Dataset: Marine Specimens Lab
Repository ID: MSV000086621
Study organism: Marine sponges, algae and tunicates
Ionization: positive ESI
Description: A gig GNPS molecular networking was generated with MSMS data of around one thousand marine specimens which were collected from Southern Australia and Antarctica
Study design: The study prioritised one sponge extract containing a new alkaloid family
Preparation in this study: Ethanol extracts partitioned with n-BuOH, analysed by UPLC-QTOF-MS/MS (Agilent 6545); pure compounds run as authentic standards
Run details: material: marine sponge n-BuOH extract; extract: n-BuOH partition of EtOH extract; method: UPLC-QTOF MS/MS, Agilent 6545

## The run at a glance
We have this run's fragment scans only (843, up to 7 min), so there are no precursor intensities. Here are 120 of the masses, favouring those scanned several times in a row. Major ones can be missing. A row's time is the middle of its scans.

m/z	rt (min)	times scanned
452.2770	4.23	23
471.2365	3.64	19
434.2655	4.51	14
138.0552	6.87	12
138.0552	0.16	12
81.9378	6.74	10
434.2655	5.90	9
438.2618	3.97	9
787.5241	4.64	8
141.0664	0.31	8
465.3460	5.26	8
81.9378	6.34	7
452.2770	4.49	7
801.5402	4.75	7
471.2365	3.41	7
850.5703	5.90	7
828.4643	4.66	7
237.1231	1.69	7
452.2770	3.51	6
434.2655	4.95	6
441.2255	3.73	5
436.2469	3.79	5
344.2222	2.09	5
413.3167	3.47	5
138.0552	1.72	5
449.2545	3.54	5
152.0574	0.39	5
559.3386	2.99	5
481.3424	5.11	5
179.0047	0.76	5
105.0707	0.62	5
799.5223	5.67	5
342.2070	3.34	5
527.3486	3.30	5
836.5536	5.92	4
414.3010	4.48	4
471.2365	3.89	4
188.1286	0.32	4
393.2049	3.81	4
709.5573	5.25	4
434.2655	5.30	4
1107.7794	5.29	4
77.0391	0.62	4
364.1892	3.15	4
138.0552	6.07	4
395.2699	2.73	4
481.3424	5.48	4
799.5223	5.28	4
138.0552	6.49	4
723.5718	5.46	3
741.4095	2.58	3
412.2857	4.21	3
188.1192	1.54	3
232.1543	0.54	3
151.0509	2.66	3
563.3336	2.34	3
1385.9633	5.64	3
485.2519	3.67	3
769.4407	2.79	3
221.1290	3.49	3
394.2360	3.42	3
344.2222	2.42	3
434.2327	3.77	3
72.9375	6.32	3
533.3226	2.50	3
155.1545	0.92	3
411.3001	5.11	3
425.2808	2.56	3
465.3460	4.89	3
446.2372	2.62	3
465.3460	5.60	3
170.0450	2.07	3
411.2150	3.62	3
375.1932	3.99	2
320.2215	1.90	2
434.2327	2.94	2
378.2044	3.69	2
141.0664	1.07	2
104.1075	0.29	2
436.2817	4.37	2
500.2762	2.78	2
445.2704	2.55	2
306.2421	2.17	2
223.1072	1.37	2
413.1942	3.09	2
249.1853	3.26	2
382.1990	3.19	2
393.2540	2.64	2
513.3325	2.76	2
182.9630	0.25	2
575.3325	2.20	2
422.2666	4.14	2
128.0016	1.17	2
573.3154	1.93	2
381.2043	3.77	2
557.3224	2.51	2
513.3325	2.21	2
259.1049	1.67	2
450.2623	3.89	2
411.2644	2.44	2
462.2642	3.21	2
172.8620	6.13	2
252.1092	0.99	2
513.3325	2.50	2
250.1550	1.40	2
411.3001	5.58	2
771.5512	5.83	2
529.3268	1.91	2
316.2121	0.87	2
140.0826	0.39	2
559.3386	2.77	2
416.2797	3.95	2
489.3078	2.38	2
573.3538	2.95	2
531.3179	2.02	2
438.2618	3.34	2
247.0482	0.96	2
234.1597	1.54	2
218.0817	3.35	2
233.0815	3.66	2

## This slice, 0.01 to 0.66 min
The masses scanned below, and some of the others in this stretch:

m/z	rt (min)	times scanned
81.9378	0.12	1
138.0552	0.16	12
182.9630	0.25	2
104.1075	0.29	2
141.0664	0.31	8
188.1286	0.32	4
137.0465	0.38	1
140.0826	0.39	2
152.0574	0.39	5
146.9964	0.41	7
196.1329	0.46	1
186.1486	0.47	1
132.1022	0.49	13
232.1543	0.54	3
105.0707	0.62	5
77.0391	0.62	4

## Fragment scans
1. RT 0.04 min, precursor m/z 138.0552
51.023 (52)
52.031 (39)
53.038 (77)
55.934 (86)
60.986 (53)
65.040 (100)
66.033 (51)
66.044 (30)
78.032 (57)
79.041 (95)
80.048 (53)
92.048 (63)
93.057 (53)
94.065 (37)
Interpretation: Ion formula C7H8NO2+; adduct and structure open.

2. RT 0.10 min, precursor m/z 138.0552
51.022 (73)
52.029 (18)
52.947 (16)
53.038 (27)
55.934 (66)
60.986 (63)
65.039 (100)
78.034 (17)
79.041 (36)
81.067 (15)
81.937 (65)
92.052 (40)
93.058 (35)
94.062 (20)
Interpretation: Ion formula C7H8NO2+; adduct and structure open. A better scan would help confirm this.

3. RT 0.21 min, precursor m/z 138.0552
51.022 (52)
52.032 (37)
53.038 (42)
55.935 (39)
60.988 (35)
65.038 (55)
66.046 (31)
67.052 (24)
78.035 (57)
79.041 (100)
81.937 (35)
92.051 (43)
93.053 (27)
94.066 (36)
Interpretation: Ion formula C7H8NO2+; adduct and structure open. A better scan would help confirm this.
Peak formulas, by exact mass:
  51.022 C4H3+ loss of C3H5NO2
  53.038 C4H5+ loss of C3H3NO2
  65.038 C5H5+ loss of C2H3NO2
  92.051 C6H6N+ loss of CH2O2
  94.066 C6H8N+ loss of CO2

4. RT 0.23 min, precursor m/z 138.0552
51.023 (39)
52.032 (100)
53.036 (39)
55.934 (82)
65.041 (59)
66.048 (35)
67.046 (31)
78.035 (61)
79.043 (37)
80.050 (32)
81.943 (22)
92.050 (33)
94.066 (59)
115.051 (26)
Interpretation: Ion formula C7H8NO2+; adduct and structure open. A better scan would help confirm this. Some main peaks are unassigned, so the spectrum may be mixed.

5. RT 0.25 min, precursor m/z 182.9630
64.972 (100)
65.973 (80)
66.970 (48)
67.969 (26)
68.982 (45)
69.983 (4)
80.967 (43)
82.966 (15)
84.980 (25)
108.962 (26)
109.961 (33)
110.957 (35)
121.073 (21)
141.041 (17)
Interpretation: Reads as inorganic or metal-containing ion.

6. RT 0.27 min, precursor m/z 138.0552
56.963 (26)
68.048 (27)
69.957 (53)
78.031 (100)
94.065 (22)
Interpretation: Ion formula probably C7H8NO2+. Some main peaks are unassigned, so the spectrum may be mixed.

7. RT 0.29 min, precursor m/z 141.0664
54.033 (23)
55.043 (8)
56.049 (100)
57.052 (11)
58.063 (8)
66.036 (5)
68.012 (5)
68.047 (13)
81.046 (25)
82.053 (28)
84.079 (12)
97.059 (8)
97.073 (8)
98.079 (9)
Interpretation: Ion C6H9N2O2+, likely [M+H]+ of C6H8N2O2; structure open. A better scan would help confirm this.
Candidates for C6H8N2O2 [M+H]+, with the chance of each:
  1,3-dimethyluracil, Cn1ccc(=O)n(C)c1=O, p=16%
  other, p=84%
Peak formulas, by exact mass:
  54.033 C3H4N+ loss of C3H5NO2
  56.049 C3H6N+ loss of C3H3NO2
  68.012 C3H2NO+ loss of C3H7NO

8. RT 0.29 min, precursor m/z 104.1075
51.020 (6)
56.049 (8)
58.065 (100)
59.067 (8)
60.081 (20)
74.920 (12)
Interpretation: Ion formula C5H14NO+; adduct and structure open.
Peak formulas, by exact mass:
  56.049 C3H6N+
  58.065 C3H8N+ loss of C2H6O
  60.081 C3H10N+ loss of C2H4O

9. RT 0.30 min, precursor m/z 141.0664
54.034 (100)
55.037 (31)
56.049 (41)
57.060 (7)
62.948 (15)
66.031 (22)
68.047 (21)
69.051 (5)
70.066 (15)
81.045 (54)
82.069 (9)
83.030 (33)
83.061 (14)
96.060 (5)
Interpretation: Ion C6H9N2O2+, likely [M+H]+ of C6H8N2O2; structure open.
Candidates for C6H8N2O2 [M+H]+, with the chance of each:
  Methylimidazoleacetic acid, Cn1cnc(CC(=O)O)c1, p=21%
  other, p=79%
Peak formulas, by exact mass:
  54.034 C3H4N+ loss of C3H5NO2
  56.049 C3H6N+ loss of C3H3NO2
  70.066 C4H8N+ loss of C2HNO2
  81.045 C4H5N2+ loss of C2H4O2
  83.061 C4H7N2+ loss of C2H2O2

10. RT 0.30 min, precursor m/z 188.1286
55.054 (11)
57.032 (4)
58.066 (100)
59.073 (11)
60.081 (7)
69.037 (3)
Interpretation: Ion C9H18NO3+, likely [M+H]+ of C9H17NO3; structure open.
Peak formulas, by exact mass:
  55.054 C4H7+
  58.066 C3H8N+
  60.081 C3H10N+

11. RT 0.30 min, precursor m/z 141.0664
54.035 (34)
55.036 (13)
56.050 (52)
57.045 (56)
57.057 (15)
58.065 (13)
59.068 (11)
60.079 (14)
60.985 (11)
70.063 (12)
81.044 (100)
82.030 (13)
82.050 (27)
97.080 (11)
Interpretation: Ion C6H9N2O2+, likely [M+H]+ of C6H8N2O2; structure open.
Peak formulas, by exact mass:
  54.035 C3H4N+ loss of C3H5NO2
  56.050 C3H6N+ loss of C3H3NO2
  57.045 C2H5N2+ loss of C4H4O2
  58.065 C3H8N+ loss of C3HNO2
  81.044 C4H5N2+ loss of C2H4O2

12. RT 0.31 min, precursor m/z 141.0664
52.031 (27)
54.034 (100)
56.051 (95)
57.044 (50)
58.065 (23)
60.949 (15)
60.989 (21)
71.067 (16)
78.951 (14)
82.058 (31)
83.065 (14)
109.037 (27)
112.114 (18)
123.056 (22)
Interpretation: Ion C6H9N2O2+, likely [M+H]+ of C6H8N2O2; structure open.
Candidates for C6H8N2O2 [M+H]+, with the chance of each:
  Cc1cnc(CO)[nH]c1=O (in silico), p=10%
  3-Methyl-thymine, Cc1cnc(O)n(C)c1=O, p=3%
  other, p=87%
Peak formulas, by exact mass:
  54.034 C3H4N+ loss of C3H5NO2
  56.051 C3H6N+ loss of C3H3NO2
  57.044 C2H5N2+ loss of C4H4O2
  58.065 C3H8N+ loss of C3HNO2
  123.056 C6H7N2O+ loss of H2O

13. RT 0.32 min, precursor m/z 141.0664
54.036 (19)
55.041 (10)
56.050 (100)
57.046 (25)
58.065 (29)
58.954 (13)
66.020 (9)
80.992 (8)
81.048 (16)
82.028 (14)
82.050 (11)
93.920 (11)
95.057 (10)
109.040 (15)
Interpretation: Ion C6H9N2O2+, likely [M+H]+ of C6H8N2O2; structure open.
Candidates for C6H8N2O2 [M+H]+, with the chance of each:
  methyl 1-methyl-1H-pyrazole-5-carboxylate, COC(=O)c1ccnn1C, p=5%
  O2-Methyl-thymine, COc1ncc(C)c(=O)[nH]1, p=4%
  1,3-dimethyluracil, Cn1ccc(=O)n(C)c1=O, p=3%
  other, p=88%
Peak formulas, by exact mass:
  56.050 C3H6N+ loss of C3H3NO2
  57.046 C2H5N2+ loss of C4H4O2
  58.065 C3H8N+ loss of C3HNO2
  82.028 C4H4NO+ loss of C2H5NO
  109.040 C5H5N2O+ loss of CH4O

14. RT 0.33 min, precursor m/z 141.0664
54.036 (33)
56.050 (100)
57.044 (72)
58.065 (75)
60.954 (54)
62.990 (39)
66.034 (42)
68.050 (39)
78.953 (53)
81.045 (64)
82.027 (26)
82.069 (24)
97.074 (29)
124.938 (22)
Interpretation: Ion C6H9N2O2+, likely [M+H]+ of C6H8N2O2; structure open.
Candidates for C6H8N2O2 [M+H]+, with the chance of each:
  gaboxadol, Oc1noc2c1CCNC2, p=34%
  1-methyl-2H-pyrazine-5-carboxylic acid, CN1C=C(C(=O)O)N=CC1, p=4%
  other, p=62%
Peak formulas, by exact mass:
  56.050 C3H6N+ loss of C3H3NO2
  57.044 C2H5N2+ loss of C4H4O2
  58.065 C3H8N+ loss of C3HNO2
  66.034 C4H4N+ loss of C2H5NO2
  68.050 C4H6N+ loss of C2H3NO2
  81.045 C4H5N2+ loss of C2H4O2
  82.027 C4H4NO+ loss of C2H5NO

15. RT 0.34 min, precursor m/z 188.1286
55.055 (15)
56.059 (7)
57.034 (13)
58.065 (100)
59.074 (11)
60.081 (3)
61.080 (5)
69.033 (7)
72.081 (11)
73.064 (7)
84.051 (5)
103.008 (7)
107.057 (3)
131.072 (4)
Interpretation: Ion formula C9H18NO3+; adduct and structure open.
Peak formulas, by exact mass:
  55.055 C4H7+
  57.034 C3H5O+
  58.065 C3H8N+
  69.033 C4H5O+
  72.081 C4H10N+
  73.064 C4H9O+

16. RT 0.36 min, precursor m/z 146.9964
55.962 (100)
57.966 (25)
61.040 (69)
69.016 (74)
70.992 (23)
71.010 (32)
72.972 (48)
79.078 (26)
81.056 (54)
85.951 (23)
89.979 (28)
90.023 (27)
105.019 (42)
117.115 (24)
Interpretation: Reads as inorganic or metal-containing ion. A better scan would help confirm this.

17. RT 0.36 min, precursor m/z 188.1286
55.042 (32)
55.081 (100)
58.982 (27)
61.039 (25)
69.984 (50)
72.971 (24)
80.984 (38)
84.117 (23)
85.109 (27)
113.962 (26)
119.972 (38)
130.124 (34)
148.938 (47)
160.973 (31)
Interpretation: Ion formula C9H18NO3+; adduct and structure open. A better scan would help confirm this. Some main peaks are unassigned, so the spectrum may be mixed.

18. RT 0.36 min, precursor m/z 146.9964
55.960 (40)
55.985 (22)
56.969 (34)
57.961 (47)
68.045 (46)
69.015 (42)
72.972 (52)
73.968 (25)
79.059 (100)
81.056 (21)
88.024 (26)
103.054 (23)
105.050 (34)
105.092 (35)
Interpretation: Reads as inorganic or metal-containing ion. A better scan would help confirm this.

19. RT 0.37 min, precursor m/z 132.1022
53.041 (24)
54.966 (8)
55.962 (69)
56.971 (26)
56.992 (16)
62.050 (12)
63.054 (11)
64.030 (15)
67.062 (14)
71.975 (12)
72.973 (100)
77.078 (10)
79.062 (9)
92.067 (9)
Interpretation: Ion formula probably C6H14NO2+. A better scan would help confirm this. Some main peaks are unassigned, so the spectrum may be mixed.

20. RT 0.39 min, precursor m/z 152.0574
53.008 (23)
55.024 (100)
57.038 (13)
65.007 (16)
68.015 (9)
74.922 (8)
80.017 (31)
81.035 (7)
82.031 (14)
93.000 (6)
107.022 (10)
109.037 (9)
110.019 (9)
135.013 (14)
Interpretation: Ion formula probably C5H6N5O+. A better scan would help confirm this. Some main peaks are unassigned, so the spectrum may be mixed.

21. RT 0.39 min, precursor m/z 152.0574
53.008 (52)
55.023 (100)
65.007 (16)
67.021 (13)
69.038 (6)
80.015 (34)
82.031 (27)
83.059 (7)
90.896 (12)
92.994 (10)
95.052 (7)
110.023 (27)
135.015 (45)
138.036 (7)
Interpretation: Ion formula probably C5H6N5O+. A better scan would help confirm this. Some main peaks are unassigned, so the spectrum may be mixed.

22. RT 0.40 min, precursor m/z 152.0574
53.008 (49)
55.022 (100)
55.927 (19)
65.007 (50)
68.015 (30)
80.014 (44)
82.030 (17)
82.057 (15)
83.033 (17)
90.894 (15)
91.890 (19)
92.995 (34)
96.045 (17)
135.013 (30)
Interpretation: Ion formula probably C5H6N5O+. A better scan would help confirm this. Some main peaks are unassigned, so the spectrum may be mixed.

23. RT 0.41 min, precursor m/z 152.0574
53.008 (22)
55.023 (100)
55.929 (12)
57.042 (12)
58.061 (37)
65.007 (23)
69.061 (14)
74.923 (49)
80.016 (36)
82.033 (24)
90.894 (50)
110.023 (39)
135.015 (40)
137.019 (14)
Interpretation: Ion formula probably C5H6N5O+. A better scan would help confirm this. Some main peaks are unassigned, so the spectrum may be mixed.

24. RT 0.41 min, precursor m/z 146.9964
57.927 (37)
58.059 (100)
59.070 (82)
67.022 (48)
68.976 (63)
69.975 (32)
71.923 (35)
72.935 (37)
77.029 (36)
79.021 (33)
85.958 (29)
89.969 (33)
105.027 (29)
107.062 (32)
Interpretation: Reads as inorganic or metal-containing ion. A better scan would help confirm this.

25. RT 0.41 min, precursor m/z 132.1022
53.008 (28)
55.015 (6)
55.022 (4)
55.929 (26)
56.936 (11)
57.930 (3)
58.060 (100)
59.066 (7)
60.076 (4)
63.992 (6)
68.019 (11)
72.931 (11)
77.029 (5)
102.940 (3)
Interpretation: Ion formula probably C6H14NO2+. A better scan would help confirm this. Some main peaks are unassigned, so the spectrum may be mixed.

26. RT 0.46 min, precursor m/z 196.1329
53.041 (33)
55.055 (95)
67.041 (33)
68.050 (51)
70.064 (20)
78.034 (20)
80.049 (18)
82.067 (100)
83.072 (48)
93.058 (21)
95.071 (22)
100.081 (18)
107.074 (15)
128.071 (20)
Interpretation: Ion formula C11H18NO2+; adduct and structure open.
Peak formulas, by exact mass:
  55.055 C4H7+
  68.050 C4H6N+
  70.064 C4H8N+
  78.034 C5H4N+
  80.049 C5H6N+
  82.067 C5H8N+
  128.071 C6H10NO2+ loss of C5H8

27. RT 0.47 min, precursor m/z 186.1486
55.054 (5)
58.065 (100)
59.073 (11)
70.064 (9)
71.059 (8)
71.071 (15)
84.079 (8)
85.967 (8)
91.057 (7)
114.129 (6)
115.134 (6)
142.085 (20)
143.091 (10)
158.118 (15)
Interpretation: Ion C10H20NO2+, likely [M+H]+ of C10H19NO2; structure open.
Peak formulas, by exact mass:
  55.054 C4H7+
  58.065 C3H8N+
  70.064 C4H8N+
  84.079 C5H10N+
  114.129 C7H16N+ loss of C3H4O2
  142.085 C7H12NO2+ loss of C3H8
  158.118 C8H16NO2+ loss of C2H4

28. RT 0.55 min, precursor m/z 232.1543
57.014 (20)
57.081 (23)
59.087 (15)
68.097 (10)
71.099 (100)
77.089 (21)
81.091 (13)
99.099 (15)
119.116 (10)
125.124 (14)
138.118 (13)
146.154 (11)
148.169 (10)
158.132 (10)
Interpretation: Ion formula probably C11H22NO4+. A better scan would help confirm this. Some main peaks are unassigned, so the spectrum may be mixed.

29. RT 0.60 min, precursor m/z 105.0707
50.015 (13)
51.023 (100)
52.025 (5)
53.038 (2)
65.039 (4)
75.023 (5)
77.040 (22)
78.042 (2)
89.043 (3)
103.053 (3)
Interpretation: Ion formula C8H9+; adduct and structure open.
Peak formulas, by exact mass:
  51.023 C4H3+ loss of C4H6
  77.040 C6H5+ loss of C2H4

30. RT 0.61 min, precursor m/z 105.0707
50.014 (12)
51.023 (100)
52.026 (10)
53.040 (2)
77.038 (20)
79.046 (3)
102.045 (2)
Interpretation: Ion formula C8H9+; adduct and structure open.
Peak formulas, by exact mass:
  51.023 C4H3+ loss of C4H6
  77.038 C6H5+ loss of C2H4

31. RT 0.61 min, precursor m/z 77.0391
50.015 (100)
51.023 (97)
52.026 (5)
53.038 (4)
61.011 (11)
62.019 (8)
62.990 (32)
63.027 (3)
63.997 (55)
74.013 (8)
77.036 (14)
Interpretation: Ion formula probably C6H5+. A better scan would help confirm this.
Peak formulas, by exact mass:
  51.023 C4H3+ loss of C2H2

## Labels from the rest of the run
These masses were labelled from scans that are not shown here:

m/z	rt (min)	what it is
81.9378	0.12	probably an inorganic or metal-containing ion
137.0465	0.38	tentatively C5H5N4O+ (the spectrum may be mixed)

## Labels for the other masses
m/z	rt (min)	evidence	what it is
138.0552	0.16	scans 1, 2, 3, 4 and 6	probably C7H8NO2+
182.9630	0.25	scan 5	probably an inorganic or metal-containing ion
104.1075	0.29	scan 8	C5H14NO+
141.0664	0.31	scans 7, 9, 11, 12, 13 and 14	probably C6H8N2O2 [M+H]+
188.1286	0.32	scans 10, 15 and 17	probably C9H17NO3 [M+H]+
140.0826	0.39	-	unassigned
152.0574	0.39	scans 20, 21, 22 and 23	tentatively C5H6N5O+ (the spectrum may be mixed)
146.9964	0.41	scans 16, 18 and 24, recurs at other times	probably an inorganic or metal-containing ion (perhaps background, or a peak's tail)
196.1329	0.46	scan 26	C11H18NO2+
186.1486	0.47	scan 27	probably C10H19NO2 [M+H]+
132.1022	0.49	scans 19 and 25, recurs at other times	tentatively C6H14NO2+ (the spectrum may be mixed) (perhaps background, or a peak's tail)
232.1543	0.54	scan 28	tentatively C11H22NO4+ (the spectrum may be mixed)
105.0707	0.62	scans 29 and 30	C8H9+
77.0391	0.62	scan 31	tentatively C6H5+